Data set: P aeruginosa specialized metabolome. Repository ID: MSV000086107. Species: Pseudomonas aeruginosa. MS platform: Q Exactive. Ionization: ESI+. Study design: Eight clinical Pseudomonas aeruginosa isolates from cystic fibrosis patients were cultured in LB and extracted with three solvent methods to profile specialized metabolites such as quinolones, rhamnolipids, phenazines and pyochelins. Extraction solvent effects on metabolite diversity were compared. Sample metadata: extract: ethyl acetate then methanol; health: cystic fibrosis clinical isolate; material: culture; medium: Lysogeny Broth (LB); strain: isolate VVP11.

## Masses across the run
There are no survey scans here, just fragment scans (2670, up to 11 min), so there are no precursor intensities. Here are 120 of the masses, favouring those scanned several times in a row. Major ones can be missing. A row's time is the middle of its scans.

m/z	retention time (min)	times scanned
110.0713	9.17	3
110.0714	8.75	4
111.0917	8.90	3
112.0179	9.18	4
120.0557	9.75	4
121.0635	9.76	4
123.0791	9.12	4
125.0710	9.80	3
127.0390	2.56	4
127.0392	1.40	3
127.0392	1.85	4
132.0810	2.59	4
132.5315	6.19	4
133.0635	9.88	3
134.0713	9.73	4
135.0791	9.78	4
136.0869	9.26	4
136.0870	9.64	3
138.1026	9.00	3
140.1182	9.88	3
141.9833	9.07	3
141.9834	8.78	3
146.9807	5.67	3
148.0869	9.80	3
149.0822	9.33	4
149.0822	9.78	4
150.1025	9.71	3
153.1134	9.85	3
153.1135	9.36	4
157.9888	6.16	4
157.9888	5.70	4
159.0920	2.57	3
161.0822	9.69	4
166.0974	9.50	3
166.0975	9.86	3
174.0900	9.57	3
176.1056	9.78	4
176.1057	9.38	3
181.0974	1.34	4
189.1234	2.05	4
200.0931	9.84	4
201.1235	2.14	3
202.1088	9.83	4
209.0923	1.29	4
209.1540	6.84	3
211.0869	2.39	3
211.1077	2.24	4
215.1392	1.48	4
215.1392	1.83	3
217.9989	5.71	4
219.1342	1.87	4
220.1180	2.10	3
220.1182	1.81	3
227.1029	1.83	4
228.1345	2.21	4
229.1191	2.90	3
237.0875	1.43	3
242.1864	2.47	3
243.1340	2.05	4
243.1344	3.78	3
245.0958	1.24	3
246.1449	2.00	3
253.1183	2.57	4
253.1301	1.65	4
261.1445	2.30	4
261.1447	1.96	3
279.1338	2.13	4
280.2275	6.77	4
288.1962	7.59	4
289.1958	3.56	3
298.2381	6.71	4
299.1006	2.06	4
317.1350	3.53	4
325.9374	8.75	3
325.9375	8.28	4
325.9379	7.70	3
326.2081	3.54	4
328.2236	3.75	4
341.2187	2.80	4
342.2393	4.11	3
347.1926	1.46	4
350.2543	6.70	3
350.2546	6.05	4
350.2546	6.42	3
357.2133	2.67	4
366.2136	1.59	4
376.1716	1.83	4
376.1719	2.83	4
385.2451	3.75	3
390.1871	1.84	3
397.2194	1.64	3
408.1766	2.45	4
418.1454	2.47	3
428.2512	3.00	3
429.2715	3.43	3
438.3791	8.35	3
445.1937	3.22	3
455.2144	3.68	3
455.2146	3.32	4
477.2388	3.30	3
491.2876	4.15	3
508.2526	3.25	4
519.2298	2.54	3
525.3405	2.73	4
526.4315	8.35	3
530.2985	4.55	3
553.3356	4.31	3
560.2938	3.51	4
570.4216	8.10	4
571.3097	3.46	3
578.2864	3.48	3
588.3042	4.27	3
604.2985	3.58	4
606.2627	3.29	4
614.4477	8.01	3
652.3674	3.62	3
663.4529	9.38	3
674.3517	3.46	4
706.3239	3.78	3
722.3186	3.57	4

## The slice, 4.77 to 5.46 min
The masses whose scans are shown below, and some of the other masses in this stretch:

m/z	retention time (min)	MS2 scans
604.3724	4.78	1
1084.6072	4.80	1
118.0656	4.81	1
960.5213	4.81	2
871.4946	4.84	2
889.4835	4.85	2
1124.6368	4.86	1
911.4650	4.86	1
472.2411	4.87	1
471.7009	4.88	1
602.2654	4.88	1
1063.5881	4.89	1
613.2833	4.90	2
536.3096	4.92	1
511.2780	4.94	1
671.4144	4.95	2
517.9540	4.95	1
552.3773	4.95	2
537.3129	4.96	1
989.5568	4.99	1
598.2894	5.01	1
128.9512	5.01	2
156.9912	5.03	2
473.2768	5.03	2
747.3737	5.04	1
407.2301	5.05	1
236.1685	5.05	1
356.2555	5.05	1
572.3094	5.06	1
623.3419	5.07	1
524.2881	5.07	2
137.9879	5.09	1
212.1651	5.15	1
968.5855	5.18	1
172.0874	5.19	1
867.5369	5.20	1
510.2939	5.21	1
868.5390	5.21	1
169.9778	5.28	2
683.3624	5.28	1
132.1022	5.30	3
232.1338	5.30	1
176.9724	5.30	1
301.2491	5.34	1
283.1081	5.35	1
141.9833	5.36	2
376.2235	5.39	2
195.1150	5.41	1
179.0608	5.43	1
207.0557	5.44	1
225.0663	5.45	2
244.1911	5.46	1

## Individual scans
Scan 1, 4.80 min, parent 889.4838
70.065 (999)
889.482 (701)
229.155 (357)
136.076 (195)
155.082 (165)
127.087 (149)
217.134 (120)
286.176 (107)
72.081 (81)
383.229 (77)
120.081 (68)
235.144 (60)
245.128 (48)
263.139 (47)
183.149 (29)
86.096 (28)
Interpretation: [M+H]+ of C46H64N8O10; a weak lead is CCC(C)C(NC(=O)C1CCCN1C(=O)CNC(=O)C1CCCN1C(=O)C(Cc1ccccc1)NC(=O)C1CCCN1C(=O)C(Cc1ccc(O)cc1)NC(=O)C(N)C(C)C)C(=O)O or something close to it.
Fragment ions:
  m/z 889.482 C46H65N8O10+ (precursor)
  m/z 286.176 C13H24N3O4+
  m/z 263.139 C14H19N2O3+
  m/z 245.128 C14H17N2O2+
  m/z 235.144 C13H19N2O2+
  m/z 229.155 C11H21N2O3+
  m/z 217.134 C13H17N2O+
  m/z 155.082 C7H11N2O2+
  m/z 136.076 C8H10NO+
  m/z 127.087 C6H11N2O+
  m/z 120.081 C8H10N+
  m/z 72.081 C4H10N+
  m/z 70.065 C4H8N+
Chance of each structure for C46H64N8O10 [M+H]+:
  CCC(C)C(NC(=O)C1CCCN1C(=O)CNC(=O)C1CCCN1C(=O)C(Cc1ccccc1)NC(=O)C1CCCN1C(=O)C(Cc1ccc(O)cc1)NC(=O)C(N)C(C)C)C(=O)O (0.23)
  CCC(C)C(NC(=O)C1CCCN1C(=O)CNC(=O)C1CCCN1C(=O)C(Cc1ccccc1)NC(=O)C1CCCN1C(=O)C(NC(=O)C(N)Cc1ccc(O)cc1)C(C)C)C(=O)O (in silico) (0.03)
  not listed (0.74)

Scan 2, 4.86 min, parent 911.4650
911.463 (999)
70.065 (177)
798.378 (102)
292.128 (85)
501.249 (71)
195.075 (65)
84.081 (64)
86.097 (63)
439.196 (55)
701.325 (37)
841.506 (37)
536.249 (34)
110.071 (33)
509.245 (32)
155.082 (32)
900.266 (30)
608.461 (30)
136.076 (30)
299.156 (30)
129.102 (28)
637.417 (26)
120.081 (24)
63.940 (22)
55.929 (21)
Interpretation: Elutes with scan 1, and together they fit one molecule, C46H64N8O10, as [M+H]+ there and [M+Na]+ here. [M+Na]+ of C46H64N8O10; a weak lead is CCC(C)C(NC(=O)C1CCCN1C(=O)CNC(=O)C1CCCN1C(=O)C(Cc1ccccc1)NC(=O)C1CCCN1C(=O)C(Cc1ccc(O)cc1)NC(=O)C(N)C(C)C)C(=O)O or something close to it. This ion alone may not settle the call.
Fragment ions:
  m/z 911.463 C46H64N8NaO10+ (precursor)
  m/z 798.378 C40H53N7NaO9+
  m/z 155.082 C7H11N2O2+
  m/z 136.076 C8H10NO+
  m/z 129.102 C6H13N2O+
  m/z 120.081 C8H10N+
  m/z 110.071 C5H8N3+
  m/z 86.097 C5H12N+
  m/z 84.081 C5H10N+
  m/z 70.065 C4H8N+

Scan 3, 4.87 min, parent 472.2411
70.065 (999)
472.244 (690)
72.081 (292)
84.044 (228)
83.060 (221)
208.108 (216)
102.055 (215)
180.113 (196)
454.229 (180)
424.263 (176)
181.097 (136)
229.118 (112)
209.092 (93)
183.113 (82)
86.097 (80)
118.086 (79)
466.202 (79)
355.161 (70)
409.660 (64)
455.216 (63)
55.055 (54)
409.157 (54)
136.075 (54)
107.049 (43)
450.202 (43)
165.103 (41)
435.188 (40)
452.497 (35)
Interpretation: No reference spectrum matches. Formula candidates: C20H34N5O8+, score 0.73. The first would be C20H33N5O8 as [M+H]+. Assuming C20H34N5O8+: peaks explained: 455.216 C20H31N4O8+, 454.229 C20H32N5O7+, 355.161 C15H23N4O6+, 229.118 C10H17N2O4+, 209.092 C10H13N2O3+, 208.108 C10H14N3O2+, 183.113 C9H15N2O2+, 181.097 C9H13N2O2+, 180.113 C9H14N3O+, 165.103 C9H13N2O+, 136.075 C8H10NO+, 118.086 C5H12NO2+, 107.049 C7H7O+, 102.055 C4H8NO2+, 86.097 C5H12N+, 84.044 C4H6NO+, 83.060 C4H7N2+, 72.081 C4H10N+, 70.065 C4H8N+, 55.055 C4H7+. Losses from the precursor: H2O to 454.229.

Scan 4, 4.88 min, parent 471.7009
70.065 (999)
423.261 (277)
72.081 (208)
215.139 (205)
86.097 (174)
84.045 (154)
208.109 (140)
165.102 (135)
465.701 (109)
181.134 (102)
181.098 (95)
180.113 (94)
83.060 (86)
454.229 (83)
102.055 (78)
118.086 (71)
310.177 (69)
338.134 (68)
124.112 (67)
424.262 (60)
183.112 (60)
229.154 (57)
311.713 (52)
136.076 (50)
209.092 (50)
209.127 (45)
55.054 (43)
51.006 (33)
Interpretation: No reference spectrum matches. No formula scored well. By mass alone: 165.102 C9H13N2O+, 136.076 C8H10NO+, 124.112 C8H14N+, 118.086 C5H12NO2+, 102.055 C4H8NO2+, 86.097 C5H12N+, 84.045 C4H6NO+, 83.060 C4H7N2+, 72.081 C4H10N+, 70.065 C4H8N+. Commonly read as 86.097 (leucine or isoleucine immonium), 84.045 (glutamate or glutamine fragment), 70.065 (proline immonium), though other structures fit.

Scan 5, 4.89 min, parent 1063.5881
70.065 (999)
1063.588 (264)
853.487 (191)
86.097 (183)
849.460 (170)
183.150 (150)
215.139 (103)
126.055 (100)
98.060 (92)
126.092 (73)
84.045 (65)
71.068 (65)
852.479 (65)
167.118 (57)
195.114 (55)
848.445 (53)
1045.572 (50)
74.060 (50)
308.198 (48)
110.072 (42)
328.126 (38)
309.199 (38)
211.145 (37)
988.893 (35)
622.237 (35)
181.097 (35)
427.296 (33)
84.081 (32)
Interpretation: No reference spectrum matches. No formula scored well. By mass alone: 126.092 C7H12NO+, 126.055 C6H8NO2+, 98.060 C5H8NO+, 86.097 C5H12N+, 84.045 C4H6NO+, 70.065 C4H8N+. Commonly read as 86.097 (leucine or isoleucine immonium), 70.065 (proline immonium), though other structures fit.

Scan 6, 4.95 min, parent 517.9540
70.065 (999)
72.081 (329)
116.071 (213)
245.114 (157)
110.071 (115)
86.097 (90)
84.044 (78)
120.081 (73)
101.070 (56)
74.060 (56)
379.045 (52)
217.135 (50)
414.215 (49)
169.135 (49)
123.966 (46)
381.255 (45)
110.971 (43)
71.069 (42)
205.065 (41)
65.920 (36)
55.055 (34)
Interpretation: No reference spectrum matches. No formula scored well. By mass alone: 120.081 C8H10N+, 116.071 C5H10NO2+, 110.071 C5H8N3+, 101.070 C4H9N2O+, 86.097 C5H12N+, 84.044 C4H6NO+, 74.060 C3H8NO+, 72.081 C4H10N+, 70.065 C4H8N+. Commonly read as 70.065 (proline immonium), though other structures fit.

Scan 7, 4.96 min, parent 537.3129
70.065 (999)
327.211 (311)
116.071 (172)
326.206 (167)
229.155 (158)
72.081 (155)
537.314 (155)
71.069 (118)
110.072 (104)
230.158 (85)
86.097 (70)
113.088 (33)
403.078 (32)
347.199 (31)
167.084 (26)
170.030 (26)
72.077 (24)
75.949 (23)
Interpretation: Likely formula C26H41N5O7 ([M+H]+, ion C26H42N5O7+). Likely class: Polypeptides. The selected precursor is its M+1 isotope peak.

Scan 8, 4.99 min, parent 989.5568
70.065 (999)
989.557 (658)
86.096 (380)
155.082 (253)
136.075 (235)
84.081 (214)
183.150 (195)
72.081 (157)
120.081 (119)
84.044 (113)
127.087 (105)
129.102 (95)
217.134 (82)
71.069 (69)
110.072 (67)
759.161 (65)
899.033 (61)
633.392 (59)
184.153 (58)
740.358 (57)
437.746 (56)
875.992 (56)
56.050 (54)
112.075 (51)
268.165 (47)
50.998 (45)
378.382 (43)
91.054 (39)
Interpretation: Likely formula C51H73N9O11 ([M+H]+, ion C51H74N9O11+). The selected precursor is its M+1 isotope peak.

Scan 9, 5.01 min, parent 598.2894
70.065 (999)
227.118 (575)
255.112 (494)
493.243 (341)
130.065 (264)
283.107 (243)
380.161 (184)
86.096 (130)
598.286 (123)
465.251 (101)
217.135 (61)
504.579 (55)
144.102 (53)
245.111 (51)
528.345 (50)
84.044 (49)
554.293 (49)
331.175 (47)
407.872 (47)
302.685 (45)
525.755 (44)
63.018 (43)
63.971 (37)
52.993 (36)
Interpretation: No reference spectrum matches. No formula scored well. By mass alone: 144.102 C7H14NO2+, 130.065 C9H8N+, 86.096 C5H12N+, 70.065 C4H8N+. Commonly read as 130.065 (indole methylene), 70.065 (proline immonium), though other structures fit.

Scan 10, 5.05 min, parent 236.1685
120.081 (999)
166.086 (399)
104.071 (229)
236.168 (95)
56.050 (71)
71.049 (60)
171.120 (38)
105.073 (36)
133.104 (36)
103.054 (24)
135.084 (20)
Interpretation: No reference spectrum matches. No formula scored well. By mass alone: 104.071 C4H10NO2+.

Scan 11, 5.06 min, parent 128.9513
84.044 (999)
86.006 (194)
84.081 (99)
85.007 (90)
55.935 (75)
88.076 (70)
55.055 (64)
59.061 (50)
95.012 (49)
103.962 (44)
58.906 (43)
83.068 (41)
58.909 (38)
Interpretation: Best ion formula, uncertain: C2H3Cl2O2+. The call may need more than this one scan. Much of the strong signal is not assigned to this ion.

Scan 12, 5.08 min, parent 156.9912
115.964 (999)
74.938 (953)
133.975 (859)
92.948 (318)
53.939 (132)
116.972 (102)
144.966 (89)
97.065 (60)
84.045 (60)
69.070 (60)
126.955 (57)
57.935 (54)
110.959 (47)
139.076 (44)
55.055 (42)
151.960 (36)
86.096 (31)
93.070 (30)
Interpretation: Likely inorganic or metal-containing ion.

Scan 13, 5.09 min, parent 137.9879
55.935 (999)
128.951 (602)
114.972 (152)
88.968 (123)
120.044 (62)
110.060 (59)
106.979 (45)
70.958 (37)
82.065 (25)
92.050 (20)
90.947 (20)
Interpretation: Likely inorganic or metal-containing ion.

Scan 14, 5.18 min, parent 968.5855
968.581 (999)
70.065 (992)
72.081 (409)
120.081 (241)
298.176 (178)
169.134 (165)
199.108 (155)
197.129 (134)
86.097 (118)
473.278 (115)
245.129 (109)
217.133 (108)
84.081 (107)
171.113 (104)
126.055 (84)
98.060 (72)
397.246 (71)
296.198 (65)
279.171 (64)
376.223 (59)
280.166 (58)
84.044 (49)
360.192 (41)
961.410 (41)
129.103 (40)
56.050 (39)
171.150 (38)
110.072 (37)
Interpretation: Likely formula C49H77N9O11 ([M+H]+, ion C49H78N9O11+).
Fragment ions:
  m/z 968.581 C49H78N9O11+ (precursor)
  m/z 298.176 C14H24N3O4+
  m/z 280.166 C14H22N3O3+
  m/z 279.171 C15H23N2O3+
  m/z 245.129 C14H17N2O2+
  m/z 217.133 C13H17N2O+
  m/z 199.108 C9H15N2O3+
  m/z 197.129 C10H17N2O2+
  m/z 171.113 C8H15N2O2+
  m/z 169.134 C9H17N2O+
  m/z 129.103 C6H13N2O+
  m/z 126.055 C6H8NO2+
  m/z 120.081 C8H10N+
  m/z 98.060 C5H8NO+
  m/z 86.097 C5H12N+
  m/z 84.081 C5H10N+
  m/z 84.044 C4H6NO+
  m/z 72.081 C4H10N+
  m/z 70.065 C4H8N+
Chance of each structure for C49H77N9O11 [M+H]+:
  CC(C)CC(NC(=O)C(Cc1ccccc1)NC(=O)C1CCCN1C(=O)C1CCCN1C(=O)C(NC(=O)C(NC(=O)C(NC(=O)C1CCCN1C(=O)C(N)C(C)O)C(C)C)C(C)C)C(C)C)C(=O)O (0.14)
  not listed (0.86)

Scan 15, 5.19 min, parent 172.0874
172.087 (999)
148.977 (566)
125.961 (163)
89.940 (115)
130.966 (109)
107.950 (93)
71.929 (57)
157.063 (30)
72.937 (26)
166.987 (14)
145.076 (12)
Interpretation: Likely inorganic or metal-containing ion.

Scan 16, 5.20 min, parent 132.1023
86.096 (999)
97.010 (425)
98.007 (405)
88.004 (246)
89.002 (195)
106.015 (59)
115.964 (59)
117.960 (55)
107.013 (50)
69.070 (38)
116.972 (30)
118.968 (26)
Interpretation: Likely formula C6H13NO2 ([M+H]+, ion C6H14NO2+). Much of the strong signal is not assigned to this ion.

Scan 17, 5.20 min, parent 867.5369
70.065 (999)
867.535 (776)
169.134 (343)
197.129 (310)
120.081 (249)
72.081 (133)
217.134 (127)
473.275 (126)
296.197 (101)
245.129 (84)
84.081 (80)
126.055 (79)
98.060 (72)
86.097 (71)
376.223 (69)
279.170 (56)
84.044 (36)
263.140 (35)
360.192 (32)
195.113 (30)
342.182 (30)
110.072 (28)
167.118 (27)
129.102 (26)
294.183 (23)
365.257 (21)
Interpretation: Likely formula C45H70N8O9 ([M+H]+, ion C45H71N8O9+).
Fragment ions:
  m/z 867.535 C45H71N8O9+ (precursor)
  m/z 376.223 C20H30N3O4+
  m/z 296.197 C15H26N3O3+
  m/z 279.170 C15H23N2O3+
  m/z 245.129 C14H17N2O2+
  m/z 217.134 C13H17N2O+
  m/z 197.129 C10H17N2O2+
  m/z 169.134 C9H17N2O+
  m/z 126.055 C6H8NO2+
  m/z 120.081 C8H10N+
  m/z 98.060 C5H8NO+
  m/z 86.097 C5H12N+
  m/z 84.081 C5H10N+
  m/z 72.081 C4H10N+
  m/z 70.065 C4H8N+

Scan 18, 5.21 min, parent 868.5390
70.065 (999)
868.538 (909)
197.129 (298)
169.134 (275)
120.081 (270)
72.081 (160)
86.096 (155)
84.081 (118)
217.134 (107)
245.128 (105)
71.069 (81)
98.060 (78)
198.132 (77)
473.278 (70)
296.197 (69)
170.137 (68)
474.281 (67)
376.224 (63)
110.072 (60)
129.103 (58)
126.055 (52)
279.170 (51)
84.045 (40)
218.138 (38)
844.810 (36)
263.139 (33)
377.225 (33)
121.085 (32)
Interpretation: Likely formula C45H70N8O9 ([M+H]+, ion C45H71N8O9+). Likely class: Polypeptides. The selected precursor is its M+1 isotope peak.

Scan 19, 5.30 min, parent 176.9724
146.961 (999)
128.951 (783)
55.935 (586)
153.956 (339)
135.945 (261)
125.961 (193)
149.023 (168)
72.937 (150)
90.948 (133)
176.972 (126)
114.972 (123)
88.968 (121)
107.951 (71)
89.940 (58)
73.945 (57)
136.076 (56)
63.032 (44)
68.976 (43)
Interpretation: Likely inorganic or metal-containing ion.

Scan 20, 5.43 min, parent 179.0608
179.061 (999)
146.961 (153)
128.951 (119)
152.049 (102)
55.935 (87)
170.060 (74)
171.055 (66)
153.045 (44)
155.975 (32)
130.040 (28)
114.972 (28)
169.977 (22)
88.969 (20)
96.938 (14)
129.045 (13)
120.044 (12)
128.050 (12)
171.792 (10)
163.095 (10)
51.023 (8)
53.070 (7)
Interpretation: Composition C12H7N2+; not identified further. Possibly formed in the source.

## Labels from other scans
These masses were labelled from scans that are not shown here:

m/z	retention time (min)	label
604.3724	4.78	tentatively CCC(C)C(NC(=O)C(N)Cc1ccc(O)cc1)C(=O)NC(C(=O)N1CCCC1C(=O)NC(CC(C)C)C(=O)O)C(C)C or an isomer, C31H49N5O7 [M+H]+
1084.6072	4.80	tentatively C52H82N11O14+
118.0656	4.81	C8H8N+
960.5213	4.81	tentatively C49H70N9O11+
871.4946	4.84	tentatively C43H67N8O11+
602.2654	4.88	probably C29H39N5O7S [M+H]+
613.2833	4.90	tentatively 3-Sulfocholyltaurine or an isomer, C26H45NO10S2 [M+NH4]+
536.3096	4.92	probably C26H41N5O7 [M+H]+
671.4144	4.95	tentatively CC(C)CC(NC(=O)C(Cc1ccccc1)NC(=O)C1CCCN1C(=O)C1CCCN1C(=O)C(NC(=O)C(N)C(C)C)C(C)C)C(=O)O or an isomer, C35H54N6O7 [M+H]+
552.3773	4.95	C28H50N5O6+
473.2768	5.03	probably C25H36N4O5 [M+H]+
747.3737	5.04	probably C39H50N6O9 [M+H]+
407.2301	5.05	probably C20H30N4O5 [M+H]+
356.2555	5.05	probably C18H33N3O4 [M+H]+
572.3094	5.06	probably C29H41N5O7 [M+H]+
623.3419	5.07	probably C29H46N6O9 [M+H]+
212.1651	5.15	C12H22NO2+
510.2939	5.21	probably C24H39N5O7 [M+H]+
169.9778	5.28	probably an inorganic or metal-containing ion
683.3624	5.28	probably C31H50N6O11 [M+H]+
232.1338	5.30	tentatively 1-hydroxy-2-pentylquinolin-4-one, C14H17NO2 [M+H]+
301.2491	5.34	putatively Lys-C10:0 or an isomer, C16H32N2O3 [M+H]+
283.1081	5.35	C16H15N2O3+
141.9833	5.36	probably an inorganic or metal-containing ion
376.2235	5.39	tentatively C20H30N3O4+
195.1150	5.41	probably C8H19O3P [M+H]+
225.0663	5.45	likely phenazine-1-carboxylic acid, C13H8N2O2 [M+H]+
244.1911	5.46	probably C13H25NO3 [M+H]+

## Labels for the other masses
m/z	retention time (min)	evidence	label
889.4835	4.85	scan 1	tentatively CCC(C)C(NC(=O)C1CCCN1C(=O)CNC(=O)C1CCCN1C(=O)C(Cc1ccccc1)NC(=O)C1CCCN1C(=O)C(Cc1ccc(O)cc1)NC(=O)C(N)C(C)C)C(=O)O or an isomer, C46H64N8O10 [M+H]+
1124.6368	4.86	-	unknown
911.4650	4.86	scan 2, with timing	probably [M+Na]+ of the molecule that gives 889.4835 (C46H64N8O10)
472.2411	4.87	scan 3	unknown
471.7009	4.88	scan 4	unknown
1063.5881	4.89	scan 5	unknown
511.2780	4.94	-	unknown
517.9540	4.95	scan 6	unknown
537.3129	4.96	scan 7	perhaps an isotope peak of C26H42N5O7+
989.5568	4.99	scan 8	perhaps an isotope peak of C51H74N9O11+
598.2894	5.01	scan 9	unknown
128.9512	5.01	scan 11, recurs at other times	tentatively C2H3Cl2O2+ (the spectrum may be mixed) (perhaps background, or a peak's tail)
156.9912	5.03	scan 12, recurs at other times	probably an inorganic or metal-containing ion (perhaps background, or a peak's tail)
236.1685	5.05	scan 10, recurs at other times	unknown (perhaps background, or a peak's tail)
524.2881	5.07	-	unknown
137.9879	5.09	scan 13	probably an inorganic or metal-containing ion
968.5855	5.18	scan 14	probably C49H77N9O11 [M+H]+
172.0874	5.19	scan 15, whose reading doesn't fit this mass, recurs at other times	unknown (perhaps background, or a peak's tail)
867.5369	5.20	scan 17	probably C45H70N8O9 [M+H]+
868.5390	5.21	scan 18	perhaps an isotope peak of C45H71N8O9+
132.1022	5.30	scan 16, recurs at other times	probably C6H13NO2 [M+H]+ (the spectrum may be mixed) (perhaps background, or a peak's tail)
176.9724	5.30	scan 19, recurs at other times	probably an inorganic or metal-containing ion (perhaps background, or a peak's tail)
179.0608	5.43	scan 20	probably C12H7N2+
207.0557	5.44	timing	probably [M+H-H2O]+ of the molecule that gives 225.0663 (likely phenazine-1-carboxylic acid)

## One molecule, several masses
- At 4.85 min, 2 masses probably come from one molecule, tentatively CCC(C)C(NC(=O)C1CCCN1C(=O)CNC(=O)C1CCCN1C(=O)C(Cc1ccccc1)NC(=O)C1CCCN1C(=O)C(Cc1ccc(O)cc1)NC(=O)C(N)C(C)C)C(=O)O or an isomer (C46H64N8O10): 889.4835 [M+H]+ and 911.4650 [M+Na]+.
- At 5.45 min, 2 masses probably come from one molecule, likely phenazine-1-carboxylic acid (C13H8N2O2): 225.0663 [M+H]+ and 207.0557 [M+H-H2O]+.